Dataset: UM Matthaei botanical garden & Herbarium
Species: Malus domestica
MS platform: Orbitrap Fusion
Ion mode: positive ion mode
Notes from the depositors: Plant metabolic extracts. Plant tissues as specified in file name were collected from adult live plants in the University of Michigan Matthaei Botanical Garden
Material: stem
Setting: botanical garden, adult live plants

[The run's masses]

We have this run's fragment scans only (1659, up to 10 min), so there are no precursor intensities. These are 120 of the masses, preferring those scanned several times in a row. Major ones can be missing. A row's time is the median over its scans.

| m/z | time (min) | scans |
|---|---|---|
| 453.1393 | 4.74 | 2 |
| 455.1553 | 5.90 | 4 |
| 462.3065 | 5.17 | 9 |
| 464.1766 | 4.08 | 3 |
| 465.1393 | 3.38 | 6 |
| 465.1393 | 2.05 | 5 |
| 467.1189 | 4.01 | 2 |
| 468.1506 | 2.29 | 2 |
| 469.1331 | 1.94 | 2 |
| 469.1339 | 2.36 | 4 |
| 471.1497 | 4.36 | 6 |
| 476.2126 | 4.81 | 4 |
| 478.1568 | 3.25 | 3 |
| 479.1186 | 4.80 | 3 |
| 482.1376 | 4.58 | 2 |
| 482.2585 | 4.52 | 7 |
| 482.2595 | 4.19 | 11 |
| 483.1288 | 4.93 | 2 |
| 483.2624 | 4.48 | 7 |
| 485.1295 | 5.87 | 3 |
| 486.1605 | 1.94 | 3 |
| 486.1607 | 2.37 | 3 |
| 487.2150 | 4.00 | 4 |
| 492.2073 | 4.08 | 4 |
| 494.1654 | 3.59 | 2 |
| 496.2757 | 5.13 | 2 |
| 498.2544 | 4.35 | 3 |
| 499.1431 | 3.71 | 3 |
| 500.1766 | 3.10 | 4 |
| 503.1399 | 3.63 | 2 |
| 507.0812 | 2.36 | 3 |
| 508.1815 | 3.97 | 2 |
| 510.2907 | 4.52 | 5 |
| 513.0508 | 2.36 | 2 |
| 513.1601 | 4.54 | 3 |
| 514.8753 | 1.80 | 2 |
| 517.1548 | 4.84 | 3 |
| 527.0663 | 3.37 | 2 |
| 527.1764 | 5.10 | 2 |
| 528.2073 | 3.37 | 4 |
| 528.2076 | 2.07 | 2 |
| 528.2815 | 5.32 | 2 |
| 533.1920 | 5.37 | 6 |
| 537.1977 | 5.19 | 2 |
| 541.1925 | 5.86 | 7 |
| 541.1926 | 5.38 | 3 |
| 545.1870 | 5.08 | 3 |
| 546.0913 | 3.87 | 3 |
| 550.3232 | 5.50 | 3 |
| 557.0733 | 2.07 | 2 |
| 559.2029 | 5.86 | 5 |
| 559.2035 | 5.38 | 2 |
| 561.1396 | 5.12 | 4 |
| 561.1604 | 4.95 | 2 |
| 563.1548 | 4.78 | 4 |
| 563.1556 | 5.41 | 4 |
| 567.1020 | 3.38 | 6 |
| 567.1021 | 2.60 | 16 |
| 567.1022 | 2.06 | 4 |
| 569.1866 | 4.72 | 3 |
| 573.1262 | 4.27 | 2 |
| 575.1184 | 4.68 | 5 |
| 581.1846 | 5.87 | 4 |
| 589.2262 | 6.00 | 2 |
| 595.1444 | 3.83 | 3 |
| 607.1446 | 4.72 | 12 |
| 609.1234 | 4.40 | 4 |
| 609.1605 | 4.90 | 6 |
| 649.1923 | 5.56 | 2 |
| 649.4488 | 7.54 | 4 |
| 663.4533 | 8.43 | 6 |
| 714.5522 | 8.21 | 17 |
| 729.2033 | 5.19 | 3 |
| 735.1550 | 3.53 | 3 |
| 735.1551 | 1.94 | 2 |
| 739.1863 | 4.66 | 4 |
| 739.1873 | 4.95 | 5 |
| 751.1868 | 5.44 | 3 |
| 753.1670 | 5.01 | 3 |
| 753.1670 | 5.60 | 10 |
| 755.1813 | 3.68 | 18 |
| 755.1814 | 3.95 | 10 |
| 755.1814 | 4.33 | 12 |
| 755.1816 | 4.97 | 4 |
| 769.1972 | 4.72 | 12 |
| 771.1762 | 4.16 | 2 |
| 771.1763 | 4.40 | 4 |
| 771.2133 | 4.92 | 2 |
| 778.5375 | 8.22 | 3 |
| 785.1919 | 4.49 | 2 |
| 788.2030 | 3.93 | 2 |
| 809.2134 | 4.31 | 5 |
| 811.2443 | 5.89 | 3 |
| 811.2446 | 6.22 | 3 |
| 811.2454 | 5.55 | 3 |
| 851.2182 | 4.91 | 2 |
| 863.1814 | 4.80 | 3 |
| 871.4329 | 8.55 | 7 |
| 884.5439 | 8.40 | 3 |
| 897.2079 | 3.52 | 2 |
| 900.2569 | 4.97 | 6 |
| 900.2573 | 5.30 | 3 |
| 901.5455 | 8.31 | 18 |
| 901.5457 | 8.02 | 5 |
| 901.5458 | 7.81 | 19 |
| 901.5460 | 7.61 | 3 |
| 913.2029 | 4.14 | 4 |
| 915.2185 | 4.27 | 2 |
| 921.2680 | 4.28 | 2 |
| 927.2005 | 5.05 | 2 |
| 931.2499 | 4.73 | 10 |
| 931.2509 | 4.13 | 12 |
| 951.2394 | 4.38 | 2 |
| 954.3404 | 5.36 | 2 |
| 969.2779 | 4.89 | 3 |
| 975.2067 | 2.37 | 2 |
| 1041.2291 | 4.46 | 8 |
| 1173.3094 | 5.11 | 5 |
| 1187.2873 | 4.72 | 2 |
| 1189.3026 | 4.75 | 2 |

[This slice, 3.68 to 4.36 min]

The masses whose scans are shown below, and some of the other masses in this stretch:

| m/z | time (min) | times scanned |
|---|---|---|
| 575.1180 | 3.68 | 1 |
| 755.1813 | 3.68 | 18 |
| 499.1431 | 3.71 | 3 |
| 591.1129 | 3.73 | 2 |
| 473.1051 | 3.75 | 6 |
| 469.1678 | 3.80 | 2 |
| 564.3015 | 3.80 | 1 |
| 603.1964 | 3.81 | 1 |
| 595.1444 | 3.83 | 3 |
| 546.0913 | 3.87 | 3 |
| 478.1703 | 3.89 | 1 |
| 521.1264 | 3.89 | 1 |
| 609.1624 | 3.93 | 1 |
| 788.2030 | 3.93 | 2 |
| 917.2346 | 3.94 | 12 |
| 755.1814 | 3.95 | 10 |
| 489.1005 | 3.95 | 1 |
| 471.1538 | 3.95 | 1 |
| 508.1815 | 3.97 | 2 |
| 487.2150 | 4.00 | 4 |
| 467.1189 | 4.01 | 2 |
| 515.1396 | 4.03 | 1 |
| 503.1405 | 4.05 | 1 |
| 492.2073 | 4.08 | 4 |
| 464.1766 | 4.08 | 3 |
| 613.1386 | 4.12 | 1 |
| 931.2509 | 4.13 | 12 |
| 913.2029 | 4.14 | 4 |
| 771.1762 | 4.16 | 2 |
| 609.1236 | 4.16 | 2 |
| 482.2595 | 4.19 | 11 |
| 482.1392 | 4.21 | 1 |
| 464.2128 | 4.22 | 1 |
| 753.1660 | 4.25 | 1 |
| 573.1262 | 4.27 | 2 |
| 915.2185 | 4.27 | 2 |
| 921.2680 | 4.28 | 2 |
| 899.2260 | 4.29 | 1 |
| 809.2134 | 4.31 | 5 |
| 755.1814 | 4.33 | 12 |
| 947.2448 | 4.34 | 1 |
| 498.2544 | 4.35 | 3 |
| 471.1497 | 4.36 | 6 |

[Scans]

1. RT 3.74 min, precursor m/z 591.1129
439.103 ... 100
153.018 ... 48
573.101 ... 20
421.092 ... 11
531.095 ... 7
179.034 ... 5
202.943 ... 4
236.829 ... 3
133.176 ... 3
Ion C30H23O13+, likely [M+H]+ of C30H22O13; structure open. Likely class: Flavonoids.
Ranked candidates for C30H22O13 [M+H]+:
- O=C1CC(c2ccc(O)c(O)c2-c2c(C3CC(=O)c4c(O)cc(O)cc4O3)cc(O)c(O)c2O)Oc2cc(O)cc(O)c21 (in silico) 10%
- something else 90%

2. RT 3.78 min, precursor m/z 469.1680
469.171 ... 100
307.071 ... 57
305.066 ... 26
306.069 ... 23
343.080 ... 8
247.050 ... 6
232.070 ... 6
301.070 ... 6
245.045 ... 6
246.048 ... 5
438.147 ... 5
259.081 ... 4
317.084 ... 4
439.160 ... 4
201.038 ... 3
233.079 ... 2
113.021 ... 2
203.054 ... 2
Tentative composition C22H29O11+. This scan alone may not settle the call.

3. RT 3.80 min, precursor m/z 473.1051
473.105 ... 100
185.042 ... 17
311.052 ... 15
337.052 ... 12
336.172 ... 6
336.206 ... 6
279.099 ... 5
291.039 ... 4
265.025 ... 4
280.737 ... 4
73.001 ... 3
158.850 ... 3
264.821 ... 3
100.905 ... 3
Ion C21H22NaO11+, likely [M+Na]+ of C21H22O11; structure open.

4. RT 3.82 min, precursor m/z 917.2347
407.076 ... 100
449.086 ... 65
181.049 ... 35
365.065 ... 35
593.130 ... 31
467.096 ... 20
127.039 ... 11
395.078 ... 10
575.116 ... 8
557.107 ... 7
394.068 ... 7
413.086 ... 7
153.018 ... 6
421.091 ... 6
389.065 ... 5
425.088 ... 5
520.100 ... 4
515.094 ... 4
Ion C42H45O23+, likely [M+H]+ of C42H44O23; structure open.

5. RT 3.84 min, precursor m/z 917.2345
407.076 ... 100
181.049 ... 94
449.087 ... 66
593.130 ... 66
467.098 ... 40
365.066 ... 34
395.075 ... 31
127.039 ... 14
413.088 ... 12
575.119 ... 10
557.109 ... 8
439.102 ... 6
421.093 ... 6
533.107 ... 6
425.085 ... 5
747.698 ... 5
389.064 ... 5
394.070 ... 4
Ion C42H45O23+, likely [M+H]+ of C42H44O23; structure open.

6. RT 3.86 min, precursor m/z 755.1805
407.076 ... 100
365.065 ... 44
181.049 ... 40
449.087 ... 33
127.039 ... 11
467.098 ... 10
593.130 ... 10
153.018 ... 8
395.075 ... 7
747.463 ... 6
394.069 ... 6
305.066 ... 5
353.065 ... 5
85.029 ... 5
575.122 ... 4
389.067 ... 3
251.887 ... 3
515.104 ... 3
Ion C36H35O18+, likely [M+H]+ of C36H34O18; structure open.

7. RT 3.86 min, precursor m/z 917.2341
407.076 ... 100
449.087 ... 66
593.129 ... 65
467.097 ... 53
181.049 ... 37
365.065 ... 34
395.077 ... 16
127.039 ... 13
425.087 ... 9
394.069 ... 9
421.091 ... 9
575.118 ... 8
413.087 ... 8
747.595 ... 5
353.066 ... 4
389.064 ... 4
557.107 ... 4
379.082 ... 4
Ion C42H45O23+, likely [M+H]+ of C42H44O23; structure open.

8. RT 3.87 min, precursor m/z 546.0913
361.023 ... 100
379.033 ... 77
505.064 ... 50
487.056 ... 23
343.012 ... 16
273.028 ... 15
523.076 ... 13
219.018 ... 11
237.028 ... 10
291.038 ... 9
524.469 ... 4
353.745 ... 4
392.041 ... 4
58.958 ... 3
Ranked ion formulas (unconfirmed): C21H24NO14S+ 0.89. The first would be C21H20O14S as [M+NH4]+. Neutral losses: C8H13NO5 to 343.012.

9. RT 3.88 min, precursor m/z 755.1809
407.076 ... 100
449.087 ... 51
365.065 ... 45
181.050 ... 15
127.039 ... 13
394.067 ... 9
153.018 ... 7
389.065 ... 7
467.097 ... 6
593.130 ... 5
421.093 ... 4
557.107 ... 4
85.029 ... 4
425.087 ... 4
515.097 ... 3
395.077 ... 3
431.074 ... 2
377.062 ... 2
Ion C36H35O18+, likely [M+H]+ of C36H34O18; structure open.

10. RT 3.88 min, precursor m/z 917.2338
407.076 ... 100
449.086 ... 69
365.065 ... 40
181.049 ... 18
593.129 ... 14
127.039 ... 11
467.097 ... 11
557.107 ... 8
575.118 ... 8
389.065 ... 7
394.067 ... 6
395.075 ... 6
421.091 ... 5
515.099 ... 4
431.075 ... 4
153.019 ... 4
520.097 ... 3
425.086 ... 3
Ion C42H45O23+, likely [M+H]+ of C42H44O23; structure open.

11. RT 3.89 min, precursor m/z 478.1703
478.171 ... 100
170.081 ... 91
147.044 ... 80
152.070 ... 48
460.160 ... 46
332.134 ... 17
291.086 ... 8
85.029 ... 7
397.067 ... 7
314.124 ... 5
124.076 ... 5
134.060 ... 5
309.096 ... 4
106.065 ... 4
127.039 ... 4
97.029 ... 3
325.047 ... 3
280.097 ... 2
Composition C23H28NO10+; not identified further.

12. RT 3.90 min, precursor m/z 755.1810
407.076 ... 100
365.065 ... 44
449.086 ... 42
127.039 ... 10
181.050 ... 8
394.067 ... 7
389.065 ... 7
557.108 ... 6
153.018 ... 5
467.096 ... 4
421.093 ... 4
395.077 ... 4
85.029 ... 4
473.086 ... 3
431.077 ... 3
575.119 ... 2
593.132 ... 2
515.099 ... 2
Ion C36H35O18+, likely [M+H]+ of C36H34O18; structure open.

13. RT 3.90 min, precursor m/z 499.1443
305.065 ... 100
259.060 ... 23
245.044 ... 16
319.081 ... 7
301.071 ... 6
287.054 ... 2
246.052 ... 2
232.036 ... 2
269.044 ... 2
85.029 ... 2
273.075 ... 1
Composition C22H27O13+; not identified further. Another ion of the same compound would help confirm this.

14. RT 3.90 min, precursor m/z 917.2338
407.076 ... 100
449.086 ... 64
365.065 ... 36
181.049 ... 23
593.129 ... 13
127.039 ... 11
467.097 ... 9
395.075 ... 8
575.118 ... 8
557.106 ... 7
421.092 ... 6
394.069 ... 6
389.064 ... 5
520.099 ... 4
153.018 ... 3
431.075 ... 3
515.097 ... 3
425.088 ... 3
Ion C42H45O23+, likely [M+H]+ of C42H44O23; structure open.

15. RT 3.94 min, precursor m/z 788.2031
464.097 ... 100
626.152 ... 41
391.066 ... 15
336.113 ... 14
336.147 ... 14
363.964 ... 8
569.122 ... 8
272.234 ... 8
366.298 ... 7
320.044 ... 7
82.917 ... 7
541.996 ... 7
Tentative composition C36H38NO19+.

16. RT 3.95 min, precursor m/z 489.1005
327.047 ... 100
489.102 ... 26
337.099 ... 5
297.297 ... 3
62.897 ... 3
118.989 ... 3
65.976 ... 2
Tentative composition C21H22NaO12+.
Ranked candidates for C21H22O12 [M+Na]+:
- O=C(O)CCC12CC(=O)C(=O)C=C1c1c(OC3OC(CO)C(O)C(O)C3O)cc(O)cc1O2 11%
- something else 89%

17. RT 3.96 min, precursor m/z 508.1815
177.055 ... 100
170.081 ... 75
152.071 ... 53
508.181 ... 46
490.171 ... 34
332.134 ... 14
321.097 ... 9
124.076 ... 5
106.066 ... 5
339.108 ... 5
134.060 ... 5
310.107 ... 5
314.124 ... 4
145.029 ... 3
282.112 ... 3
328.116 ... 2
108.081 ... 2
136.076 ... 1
Ion C24H30NO11+, likely [M+H]+ of C24H29NO11; structure open.
Ranked candidates for C24H29NO11 [M+H]+:
- COc1cc(C=CC(=O)OCC2OC(OCc3cnc(C)c(O)c3CO)C(O)C(O)C2O)ccc1O (in silico) 17%
- something else 83%

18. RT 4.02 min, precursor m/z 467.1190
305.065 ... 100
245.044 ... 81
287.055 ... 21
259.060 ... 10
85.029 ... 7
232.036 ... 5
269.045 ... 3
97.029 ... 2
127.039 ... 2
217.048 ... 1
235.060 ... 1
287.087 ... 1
Ion C21H23O12+, likely [M+H]+ of C21H22O12; structure open.

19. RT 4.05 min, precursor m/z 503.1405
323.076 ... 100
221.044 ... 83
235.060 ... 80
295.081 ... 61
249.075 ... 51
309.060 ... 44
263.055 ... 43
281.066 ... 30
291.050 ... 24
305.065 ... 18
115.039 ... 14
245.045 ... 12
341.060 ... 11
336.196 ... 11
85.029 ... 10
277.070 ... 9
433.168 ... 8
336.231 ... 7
Ion C21H27O14+, likely [M+H]+ of C21H26O14; structure open.

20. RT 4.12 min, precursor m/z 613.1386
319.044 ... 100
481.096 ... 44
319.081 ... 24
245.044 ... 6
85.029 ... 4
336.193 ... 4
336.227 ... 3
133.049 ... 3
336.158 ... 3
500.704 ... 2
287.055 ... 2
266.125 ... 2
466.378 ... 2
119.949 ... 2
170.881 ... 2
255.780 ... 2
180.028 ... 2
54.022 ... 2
Ion C26H29O17+, likely [M+H]+ of C26H28O17; structure open.

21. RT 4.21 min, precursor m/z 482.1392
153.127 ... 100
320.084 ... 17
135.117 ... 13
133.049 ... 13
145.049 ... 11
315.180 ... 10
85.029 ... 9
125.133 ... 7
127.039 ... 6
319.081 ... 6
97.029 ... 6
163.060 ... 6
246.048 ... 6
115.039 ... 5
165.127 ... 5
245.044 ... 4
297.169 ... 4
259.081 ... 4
Tentative composition C22H25O12+. The selected precursor is its M+1 isotope peak.

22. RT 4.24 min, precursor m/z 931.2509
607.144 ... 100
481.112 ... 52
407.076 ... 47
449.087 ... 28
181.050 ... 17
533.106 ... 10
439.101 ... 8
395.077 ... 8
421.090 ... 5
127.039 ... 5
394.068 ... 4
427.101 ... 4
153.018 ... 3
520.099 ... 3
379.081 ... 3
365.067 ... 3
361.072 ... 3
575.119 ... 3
Tentative composition C43H47O23+.

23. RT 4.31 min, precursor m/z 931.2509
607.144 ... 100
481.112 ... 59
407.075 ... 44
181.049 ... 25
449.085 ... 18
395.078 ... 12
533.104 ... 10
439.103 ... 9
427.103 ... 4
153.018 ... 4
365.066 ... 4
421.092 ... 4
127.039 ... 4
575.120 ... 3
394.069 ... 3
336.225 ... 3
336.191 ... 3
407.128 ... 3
Tentative composition C43H47O23+.

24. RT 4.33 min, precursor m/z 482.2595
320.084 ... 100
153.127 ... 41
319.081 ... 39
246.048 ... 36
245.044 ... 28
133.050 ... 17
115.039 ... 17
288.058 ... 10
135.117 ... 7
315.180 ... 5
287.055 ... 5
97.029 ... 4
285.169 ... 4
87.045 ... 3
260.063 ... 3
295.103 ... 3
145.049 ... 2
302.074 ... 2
Ion C21H40NO11+, likely [M+NH4]+ of C21H36O11; structure open.

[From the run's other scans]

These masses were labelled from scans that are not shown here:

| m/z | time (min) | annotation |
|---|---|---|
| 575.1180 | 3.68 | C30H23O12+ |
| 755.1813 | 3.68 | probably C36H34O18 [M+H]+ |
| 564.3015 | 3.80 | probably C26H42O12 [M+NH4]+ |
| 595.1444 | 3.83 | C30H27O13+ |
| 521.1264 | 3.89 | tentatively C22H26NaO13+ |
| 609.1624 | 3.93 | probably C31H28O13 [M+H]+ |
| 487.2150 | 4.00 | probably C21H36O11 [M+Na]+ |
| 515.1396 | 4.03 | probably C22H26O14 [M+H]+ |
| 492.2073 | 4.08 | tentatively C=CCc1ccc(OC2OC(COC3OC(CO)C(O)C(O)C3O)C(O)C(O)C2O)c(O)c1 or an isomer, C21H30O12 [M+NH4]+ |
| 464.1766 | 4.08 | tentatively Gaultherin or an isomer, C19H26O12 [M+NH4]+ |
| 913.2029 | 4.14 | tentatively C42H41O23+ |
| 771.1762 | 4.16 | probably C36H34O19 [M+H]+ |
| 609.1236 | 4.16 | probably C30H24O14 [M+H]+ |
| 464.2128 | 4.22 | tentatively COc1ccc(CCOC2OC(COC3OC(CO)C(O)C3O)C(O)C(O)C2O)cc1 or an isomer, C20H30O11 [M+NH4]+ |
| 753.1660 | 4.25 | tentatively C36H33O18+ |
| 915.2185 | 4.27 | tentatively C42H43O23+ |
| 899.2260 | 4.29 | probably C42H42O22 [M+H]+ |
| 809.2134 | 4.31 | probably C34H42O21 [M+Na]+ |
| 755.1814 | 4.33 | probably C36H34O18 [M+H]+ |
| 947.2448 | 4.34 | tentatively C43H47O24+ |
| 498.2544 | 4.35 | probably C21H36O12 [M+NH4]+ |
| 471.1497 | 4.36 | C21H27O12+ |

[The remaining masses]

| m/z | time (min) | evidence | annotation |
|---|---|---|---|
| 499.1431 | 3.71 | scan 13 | probably C22H27O13+ |
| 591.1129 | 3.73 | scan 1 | probably C30H22O13 [M+H]+ |
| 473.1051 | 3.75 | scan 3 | probably C21H22O11 [M+Na]+ |
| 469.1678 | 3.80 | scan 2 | tentatively C22H29O11+ |
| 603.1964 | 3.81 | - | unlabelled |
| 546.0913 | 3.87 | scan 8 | unlabelled |
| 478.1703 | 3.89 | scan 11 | C23H28NO10+ |
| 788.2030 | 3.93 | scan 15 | tentatively C36H38NO19+ |
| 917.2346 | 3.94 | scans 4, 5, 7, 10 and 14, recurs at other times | probably C42H44O23 [M+H]+ (perhaps background, or a peak's tail) |
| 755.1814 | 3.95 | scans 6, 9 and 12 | probably C36H34O18 [M+H]+ |
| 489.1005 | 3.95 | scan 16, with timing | probably [M+Na]+ of the molecule that gives 467.1189 (C21H22O12) |
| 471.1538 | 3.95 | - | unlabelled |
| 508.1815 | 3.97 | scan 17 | probably C24H29NO11 [M+H]+ |
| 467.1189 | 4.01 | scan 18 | probably C21H22O12 [M+H]+ |
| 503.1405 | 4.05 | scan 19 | probably C21H26O14 [M+H]+ |
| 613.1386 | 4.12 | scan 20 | probably C26H28O17 [M+H]+ |
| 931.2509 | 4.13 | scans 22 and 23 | tentatively C43H47O23+ |
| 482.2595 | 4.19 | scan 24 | probably C21H36O11 [M+NH4]+ |
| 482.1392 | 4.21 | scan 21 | perhaps an isotope peak of C22H25O12+ |
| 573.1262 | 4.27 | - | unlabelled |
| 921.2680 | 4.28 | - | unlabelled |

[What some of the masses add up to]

- At 4.01 min, 2 masses probably come from one molecule, C21H22O12: 467.1189 [M+H]+ and 489.1005 [M+Na]+.